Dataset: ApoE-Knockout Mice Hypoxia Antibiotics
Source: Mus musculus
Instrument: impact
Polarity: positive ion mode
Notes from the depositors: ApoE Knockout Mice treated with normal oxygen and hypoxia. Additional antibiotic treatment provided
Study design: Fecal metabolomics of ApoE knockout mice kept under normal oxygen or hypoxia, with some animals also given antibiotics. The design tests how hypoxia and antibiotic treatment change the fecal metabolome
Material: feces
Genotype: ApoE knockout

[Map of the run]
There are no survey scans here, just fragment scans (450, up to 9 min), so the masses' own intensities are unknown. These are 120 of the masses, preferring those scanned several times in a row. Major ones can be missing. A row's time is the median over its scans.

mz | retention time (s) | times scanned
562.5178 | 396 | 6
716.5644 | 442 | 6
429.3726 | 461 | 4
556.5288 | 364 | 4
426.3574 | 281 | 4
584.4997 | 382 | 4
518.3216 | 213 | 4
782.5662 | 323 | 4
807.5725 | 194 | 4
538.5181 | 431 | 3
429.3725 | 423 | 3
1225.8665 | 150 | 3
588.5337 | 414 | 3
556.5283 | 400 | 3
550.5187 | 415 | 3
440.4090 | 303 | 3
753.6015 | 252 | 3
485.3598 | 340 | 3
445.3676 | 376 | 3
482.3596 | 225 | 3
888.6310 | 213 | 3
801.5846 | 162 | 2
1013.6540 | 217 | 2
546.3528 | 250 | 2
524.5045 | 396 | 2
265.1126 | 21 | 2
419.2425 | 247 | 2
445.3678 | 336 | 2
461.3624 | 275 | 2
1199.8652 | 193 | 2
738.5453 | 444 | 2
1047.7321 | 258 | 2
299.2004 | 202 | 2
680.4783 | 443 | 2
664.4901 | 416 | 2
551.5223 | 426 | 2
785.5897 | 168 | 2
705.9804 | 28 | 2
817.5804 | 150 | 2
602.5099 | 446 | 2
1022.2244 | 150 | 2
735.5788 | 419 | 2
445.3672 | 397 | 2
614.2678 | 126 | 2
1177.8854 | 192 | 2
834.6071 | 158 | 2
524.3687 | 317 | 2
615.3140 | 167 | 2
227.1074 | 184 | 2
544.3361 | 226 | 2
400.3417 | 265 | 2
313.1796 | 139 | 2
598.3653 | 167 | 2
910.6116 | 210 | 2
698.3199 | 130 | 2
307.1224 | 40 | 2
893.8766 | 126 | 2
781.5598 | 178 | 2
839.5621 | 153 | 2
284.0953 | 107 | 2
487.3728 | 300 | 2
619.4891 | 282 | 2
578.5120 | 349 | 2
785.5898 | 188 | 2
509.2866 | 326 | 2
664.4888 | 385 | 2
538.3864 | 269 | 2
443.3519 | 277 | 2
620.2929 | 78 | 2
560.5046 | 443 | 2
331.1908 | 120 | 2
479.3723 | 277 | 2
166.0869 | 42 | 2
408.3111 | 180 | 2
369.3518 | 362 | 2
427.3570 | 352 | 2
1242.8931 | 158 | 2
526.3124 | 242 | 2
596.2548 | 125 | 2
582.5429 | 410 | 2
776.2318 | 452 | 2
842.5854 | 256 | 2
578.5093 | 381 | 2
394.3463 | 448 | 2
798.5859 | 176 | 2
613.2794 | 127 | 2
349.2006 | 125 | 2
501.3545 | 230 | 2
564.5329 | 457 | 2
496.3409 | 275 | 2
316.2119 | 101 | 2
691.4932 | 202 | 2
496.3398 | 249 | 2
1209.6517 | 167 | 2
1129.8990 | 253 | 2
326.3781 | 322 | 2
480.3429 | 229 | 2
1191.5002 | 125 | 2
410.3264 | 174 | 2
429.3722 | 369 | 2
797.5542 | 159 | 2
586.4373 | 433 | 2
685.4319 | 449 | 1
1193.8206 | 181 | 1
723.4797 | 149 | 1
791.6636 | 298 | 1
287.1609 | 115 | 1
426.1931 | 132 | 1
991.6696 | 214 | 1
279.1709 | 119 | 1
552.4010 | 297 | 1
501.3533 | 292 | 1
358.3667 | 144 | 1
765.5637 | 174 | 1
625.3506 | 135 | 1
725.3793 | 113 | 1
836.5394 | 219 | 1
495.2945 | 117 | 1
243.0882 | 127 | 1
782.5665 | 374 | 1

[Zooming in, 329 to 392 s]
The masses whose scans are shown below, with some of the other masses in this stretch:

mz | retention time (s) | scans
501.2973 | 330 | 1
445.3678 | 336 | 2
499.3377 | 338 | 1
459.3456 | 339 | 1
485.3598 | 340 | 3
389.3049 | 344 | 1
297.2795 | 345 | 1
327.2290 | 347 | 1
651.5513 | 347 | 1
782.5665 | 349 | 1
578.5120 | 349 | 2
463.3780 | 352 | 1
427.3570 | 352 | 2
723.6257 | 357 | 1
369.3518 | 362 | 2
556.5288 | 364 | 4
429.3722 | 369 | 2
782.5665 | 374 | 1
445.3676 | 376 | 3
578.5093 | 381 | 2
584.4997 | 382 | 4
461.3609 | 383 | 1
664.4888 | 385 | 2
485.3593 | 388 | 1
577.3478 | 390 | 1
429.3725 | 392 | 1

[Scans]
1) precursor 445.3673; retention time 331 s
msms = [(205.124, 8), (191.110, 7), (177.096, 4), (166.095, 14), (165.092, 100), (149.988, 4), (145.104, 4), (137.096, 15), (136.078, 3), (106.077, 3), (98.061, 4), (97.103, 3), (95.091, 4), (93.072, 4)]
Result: Likely formula C29H48O3 ([M+H]+, ion C29H49O3+). This scan alone may not settle the call.
Peak formulas, by exact mass:
- 137.096 C9H13O+
- 165.092 C10H13O2+
- 205.124 C13H17O2+

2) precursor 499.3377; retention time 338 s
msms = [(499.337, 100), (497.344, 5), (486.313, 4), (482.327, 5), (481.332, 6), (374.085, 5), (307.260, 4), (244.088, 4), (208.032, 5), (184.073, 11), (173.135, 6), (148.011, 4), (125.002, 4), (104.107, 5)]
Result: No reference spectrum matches. Formula: undetermined. Neutral losses: H2O to 481.332. Fragments with one fitting formula: 104.107 C5H14NO+.

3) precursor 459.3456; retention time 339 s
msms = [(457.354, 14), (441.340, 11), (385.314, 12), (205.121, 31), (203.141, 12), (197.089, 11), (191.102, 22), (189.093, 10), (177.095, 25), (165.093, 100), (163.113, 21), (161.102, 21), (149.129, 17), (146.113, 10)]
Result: Composition C29H47O4+; not identified further.

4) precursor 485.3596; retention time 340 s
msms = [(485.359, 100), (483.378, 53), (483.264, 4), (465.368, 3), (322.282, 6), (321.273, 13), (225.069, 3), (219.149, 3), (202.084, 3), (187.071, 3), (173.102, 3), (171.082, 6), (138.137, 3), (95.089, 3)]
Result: Best ion formula, uncertain: C29H50NaO4+. Another ion of the same compound would help confirm this.

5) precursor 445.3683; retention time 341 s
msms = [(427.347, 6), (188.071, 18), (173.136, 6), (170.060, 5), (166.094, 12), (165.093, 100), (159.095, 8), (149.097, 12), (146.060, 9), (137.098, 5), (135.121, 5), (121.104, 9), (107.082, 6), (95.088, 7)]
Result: Best ion formula, uncertain: C29H49O3+. Some main peaks are unassigned, so the spectrum may be mixed.

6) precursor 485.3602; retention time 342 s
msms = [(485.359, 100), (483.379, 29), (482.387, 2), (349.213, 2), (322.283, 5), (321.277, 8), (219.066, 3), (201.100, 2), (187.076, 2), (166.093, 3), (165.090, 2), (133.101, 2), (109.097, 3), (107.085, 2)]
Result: Best ion formula, uncertain: C29H50NaO4+. Another ion of the same compound would help confirm this.

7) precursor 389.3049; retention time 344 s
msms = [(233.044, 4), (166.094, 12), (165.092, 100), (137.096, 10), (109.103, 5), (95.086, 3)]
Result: Likely formula C25H40O3 ([M+H]+, ion C25H41O3+).
Structure candidates for C25H40O3 [M+H]+, most likely first:
- 0.44 CC(=O)C(C)CCCC(C)CCCC1(C)CCc2c(C)c(O)c(C)c(C)c2O1
- 0.04 CCCCCCCCCCC1(C)CCc2c(C)c(OC(C)=O)c(C)c(C)c2O1
- 0.52 other
Peak formulas, by exact mass:
- 109.103 C8H13+
- 137.096 C9H13O+
- 165.092 C10H13O2+

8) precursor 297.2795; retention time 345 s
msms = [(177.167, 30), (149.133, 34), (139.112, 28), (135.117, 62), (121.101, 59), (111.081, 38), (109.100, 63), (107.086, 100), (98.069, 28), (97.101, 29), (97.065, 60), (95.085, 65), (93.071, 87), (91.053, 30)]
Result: A weak lead: FA 18:1 methyl ester, C19H36O2, [M+H]+.
Peak formulas, by exact mass:
- 91.053 C7H7+
- 93.071 C7H9+
- 95.085 C7H11+
- 97.065 C6H9O+
- 97.101 C7H13+
- 107.086 C8H11+
- 111.081 C7H11O+
- 121.101 C9H13+
- 135.117 C10H15+
- 139.112 C9H15O+
- 149.133 C11H17+

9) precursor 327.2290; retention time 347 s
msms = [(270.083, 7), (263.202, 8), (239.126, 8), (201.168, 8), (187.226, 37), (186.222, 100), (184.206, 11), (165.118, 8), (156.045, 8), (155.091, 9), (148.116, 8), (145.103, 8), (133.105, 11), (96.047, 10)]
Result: Best ion formula, uncertain: C20H32NaO2+. This scan alone may not settle the call.

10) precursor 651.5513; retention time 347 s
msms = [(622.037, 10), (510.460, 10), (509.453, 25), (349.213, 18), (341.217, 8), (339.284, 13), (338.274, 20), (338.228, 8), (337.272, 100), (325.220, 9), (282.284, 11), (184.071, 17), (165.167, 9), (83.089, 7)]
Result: Composition C38H76NaO6+; not identified further. This scan alone may not settle the call.
Peak formulas, by exact mass:
- 337.272 C19H38NaO3+
- 509.453 C30H62NaO4+

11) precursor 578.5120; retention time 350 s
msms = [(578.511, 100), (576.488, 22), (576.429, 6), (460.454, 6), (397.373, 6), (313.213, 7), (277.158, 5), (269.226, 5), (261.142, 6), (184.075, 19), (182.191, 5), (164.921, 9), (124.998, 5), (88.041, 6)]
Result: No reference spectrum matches. Formula: undetermined.

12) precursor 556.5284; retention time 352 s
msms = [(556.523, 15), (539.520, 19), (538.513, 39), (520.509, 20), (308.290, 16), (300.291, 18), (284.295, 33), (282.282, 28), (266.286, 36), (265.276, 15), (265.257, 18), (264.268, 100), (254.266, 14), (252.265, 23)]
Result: A weak lead: Cer 34:0;O3, C34H69NO4, [M+H]+.
Peak formulas, by exact mass:
- 264.268 C18H34N+
- 266.286 C18H36N+
- 282.282 C18H36NO+
- 284.295 C18H38NO+
- 300.291 C18H38NO2+
- 520.509 C34H66NO2+ (loss of 2 H2O)

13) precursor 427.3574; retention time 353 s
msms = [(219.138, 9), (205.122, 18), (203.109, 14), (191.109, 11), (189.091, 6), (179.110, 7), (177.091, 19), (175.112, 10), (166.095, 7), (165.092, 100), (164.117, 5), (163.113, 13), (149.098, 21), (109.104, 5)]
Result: Composition C29H47O2+; not identified further.
Structure candidates for C29H46O2 [M+H]+, most likely first:
- 0.48 CC(C)=CCCC(C)=CCCC(C)CCCC1(C)CCc2c(C)c(O)c(C)c(C)c2O1
- 0.52 other
Peak formulas, by exact mass:
- 163.113 C11H15O+
- 165.092 C10H13O2+
- 175.112 C12H15O+
- 177.091 C11H13O2+
- 189.091 C12H13O2+
- 205.122 C13H17O2+
- 219.138 C14H19O2+

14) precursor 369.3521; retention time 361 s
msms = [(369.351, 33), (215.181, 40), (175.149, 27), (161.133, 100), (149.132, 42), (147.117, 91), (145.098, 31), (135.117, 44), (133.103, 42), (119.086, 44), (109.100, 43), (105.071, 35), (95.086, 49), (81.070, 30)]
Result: Formula only (level 4): ion C27H45+; adduct uncertain.
Peak formulas, by exact mass:
- 81.070 C6H9+
- 95.086 C7H11+
- 105.071 C8H9+
- 109.100 C8H13+
- 119.086 C9H11+
- 133.103 C10H13+
- 135.117 C10H15+
- 147.117 C11H15+
- 149.132 C11H17+
- 161.133 C12H17+
- 175.149 C13H19+
- 215.181 C16H23+
- 369.351 C27H45+ (precursor)

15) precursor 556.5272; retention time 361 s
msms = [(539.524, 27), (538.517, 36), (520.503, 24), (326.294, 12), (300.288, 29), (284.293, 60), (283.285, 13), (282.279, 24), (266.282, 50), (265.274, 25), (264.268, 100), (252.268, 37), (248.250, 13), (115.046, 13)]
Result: Composition C34H70NO4+; not identified further. This scan alone may not settle the call.

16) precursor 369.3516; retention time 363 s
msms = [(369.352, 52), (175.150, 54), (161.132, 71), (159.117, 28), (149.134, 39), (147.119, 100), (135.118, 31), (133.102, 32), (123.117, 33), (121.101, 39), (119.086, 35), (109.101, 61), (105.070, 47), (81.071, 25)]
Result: Composition C27H45+; not identified further.
Peak formulas, by exact mass:
- 81.071 C6H9+
- 105.070 C8H9+
- 109.101 C8H13+
- 119.086 C9H11+
- 121.101 C9H13+
- 123.117 C9H15+
- 133.102 C10H13+
- 135.118 C10H15+
- 159.117 C12H15+
- 161.132 C12H17+
- 175.150 C13H19+
- 369.352 C27H45+ (precursor)

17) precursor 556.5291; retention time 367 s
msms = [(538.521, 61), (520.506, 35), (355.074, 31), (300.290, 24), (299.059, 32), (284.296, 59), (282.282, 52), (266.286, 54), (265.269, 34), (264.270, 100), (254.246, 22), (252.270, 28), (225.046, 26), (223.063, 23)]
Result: Likely formula C34H69NO4 ([M+H]+, ion C34H70NO4+). Class: Sphingolipids.
Peak formulas, by exact mass:
- 252.270 C17H34N+
- 264.270 C18H34N+
- 266.286 C18H36N+
- 282.282 C18H36NO+
- 284.296 C18H38NO+
- 300.290 C18H38NO2+
- 538.521 C34H68NO3+ (loss of H2O)

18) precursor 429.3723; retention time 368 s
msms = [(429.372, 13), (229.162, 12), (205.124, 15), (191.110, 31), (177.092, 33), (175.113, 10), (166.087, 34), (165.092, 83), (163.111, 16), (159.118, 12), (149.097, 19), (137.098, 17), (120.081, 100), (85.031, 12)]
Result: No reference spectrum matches. Formula: undetermined. Fragments with one fitting formula: 159.118 C12H15+, 149.097 C10H13O+, 120.081 C8H10N+.

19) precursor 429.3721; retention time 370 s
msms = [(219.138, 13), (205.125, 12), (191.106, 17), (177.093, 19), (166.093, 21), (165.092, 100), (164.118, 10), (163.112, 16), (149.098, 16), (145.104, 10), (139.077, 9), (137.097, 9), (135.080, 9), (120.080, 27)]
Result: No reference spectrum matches. Candidate ion formulas, none certain: C29H49O2+, score 0.70. If C29H49O2+: peaks explained: 219.138 C14H19O2+, 191.106 C12H15O2+, 177.093 C11H13O2+, 165.092 C10H13O2+, 163.112 C11H15O+, 149.098 C10H13O+, 137.097 C9H13O+, 135.080 C9H11O+.

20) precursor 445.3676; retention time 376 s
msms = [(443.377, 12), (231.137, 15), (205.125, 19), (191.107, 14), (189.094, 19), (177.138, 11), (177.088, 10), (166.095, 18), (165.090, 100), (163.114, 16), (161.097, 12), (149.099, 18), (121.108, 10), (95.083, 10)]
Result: Best ion formula, uncertain: C29H49O3+. This scan alone may not settle the call. Some main peaks are unassigned, so the spectrum may be mixed.

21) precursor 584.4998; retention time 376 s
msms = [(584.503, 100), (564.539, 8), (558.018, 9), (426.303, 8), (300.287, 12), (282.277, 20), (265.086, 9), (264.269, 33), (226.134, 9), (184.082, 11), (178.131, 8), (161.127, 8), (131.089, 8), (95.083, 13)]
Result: Composition C36H67NNaO3+; not identified further. Another ion of the same compound would help confirm this.

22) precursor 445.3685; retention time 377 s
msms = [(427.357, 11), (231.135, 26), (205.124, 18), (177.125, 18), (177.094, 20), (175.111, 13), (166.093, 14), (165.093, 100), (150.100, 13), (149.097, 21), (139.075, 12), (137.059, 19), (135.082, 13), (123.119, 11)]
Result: Best ion formula, uncertain: C29H49O3+. This scan alone may not settle the call. Some main peaks are unassigned, so the spectrum may be mixed.

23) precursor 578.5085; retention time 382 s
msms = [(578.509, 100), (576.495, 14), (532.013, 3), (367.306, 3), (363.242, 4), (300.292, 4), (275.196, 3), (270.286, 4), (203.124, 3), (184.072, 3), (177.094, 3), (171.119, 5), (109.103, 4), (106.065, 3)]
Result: Composition C34H69NNaO4+; not identified further. Another ion of the same compound would help confirm this.

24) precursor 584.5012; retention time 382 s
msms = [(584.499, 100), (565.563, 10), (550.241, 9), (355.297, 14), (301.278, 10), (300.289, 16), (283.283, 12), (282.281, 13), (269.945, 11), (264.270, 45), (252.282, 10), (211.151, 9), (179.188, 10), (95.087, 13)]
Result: Best ion formula, uncertain: C36H67NNaO3+. Another ion of the same compound would help confirm this.

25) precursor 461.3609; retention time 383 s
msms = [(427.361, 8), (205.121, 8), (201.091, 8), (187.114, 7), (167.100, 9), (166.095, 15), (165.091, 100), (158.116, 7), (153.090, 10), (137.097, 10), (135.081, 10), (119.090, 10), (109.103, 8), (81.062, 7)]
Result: Likely formula C29H48O4 ([M+H]+, ion C29H49O4+).
Structure candidates for C29H48O4 [M+H]+, most likely first:
- 0.44 13'-carboxy-alpha-tocopherol, Cc1c(C)c2c(c(C)c1O)CCC(C)(CCCC(C)CCCC(C)CCCC(C)C(=O)O)O2
- 0.56 other
Peak formulas, by exact mass:
- 135.081 C9H11O+
- 137.097 C9H13O+
- 165.091 C10H13O2+
- 201.091 C13H13O2+

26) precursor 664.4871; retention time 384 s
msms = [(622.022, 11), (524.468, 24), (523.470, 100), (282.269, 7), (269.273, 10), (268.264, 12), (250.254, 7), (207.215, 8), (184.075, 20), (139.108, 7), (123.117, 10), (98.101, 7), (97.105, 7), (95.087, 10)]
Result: Best ion formula, uncertain: C35H71NO8P+.
Peak formulas, by exact mass:
- 95.087 C7H11+
- 123.117 C9H15+
- 184.075 C12H10NO+
- 250.254 C17H32N+
- 268.264 C17H34NO+
- 523.470 C33H63O4+
- 524.468 C32H62NO4+

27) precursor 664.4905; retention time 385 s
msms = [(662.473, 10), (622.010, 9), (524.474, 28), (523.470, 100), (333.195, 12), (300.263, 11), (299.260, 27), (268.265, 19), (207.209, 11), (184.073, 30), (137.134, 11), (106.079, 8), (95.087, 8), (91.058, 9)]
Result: Composition C35H71NO8P+; not identified further.
Peak formulas, by exact mass:
- 95.087 C7H11+
- 184.073 C5H15NO4P+
- 268.265 C17H34NO+
- 299.260 C18H35O3+
- 333.195 C19H27NO4+•
- 523.470 C33H63O4+

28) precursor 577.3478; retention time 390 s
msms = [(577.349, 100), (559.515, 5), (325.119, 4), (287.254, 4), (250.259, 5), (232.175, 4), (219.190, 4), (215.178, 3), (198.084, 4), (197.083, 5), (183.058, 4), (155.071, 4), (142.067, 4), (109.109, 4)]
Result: Best ion formula, uncertain: C34H50NaO6+. Another ion of the same compound would help confirm this.

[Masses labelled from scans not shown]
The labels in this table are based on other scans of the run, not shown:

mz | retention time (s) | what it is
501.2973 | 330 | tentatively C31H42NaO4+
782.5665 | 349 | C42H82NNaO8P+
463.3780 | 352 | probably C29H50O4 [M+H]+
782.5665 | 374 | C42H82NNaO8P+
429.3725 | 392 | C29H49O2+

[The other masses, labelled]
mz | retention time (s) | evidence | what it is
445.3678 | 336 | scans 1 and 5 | probably C29H48O3 [M+H]+
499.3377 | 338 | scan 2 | unknown
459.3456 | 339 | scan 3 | probably C29H47O4+
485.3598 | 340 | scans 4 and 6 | tentatively C29H50NaO4+
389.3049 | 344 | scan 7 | probably C25H40O3 [M+H]+
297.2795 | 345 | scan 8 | tentatively FA 18:1 methyl ester, C19H36O2 [M+H]+
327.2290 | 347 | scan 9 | tentatively C20H32NaO2+
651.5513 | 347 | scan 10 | probably C38H76NaO6+
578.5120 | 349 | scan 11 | unknown
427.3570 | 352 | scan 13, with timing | probably [M+H-2H2O]+ of the molecule that gives 463.3780 (C29H50O4)
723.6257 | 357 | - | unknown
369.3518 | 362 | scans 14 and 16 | C27H45+
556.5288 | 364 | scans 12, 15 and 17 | tentatively Cer 34:0;O3, C34H69NO4 [M+H]+
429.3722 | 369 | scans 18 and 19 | unknown
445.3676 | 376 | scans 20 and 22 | tentatively C29H49O3+ (the spectrum may be mixed)
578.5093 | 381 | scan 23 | probably C34H69NNaO4+
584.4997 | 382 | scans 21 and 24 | probably C36H67NNaO3+
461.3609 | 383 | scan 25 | probably C29H48O4 [M+H]+
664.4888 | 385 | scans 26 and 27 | tentatively C35H71NO8P+
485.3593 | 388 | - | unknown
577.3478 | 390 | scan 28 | tentatively C34H50NaO6+

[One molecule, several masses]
- At 352 s, 2 masses probably come from one molecule, C29H50O4: 463.3780 [M+H]+ and 427.3570 [M+H-2H2O]+.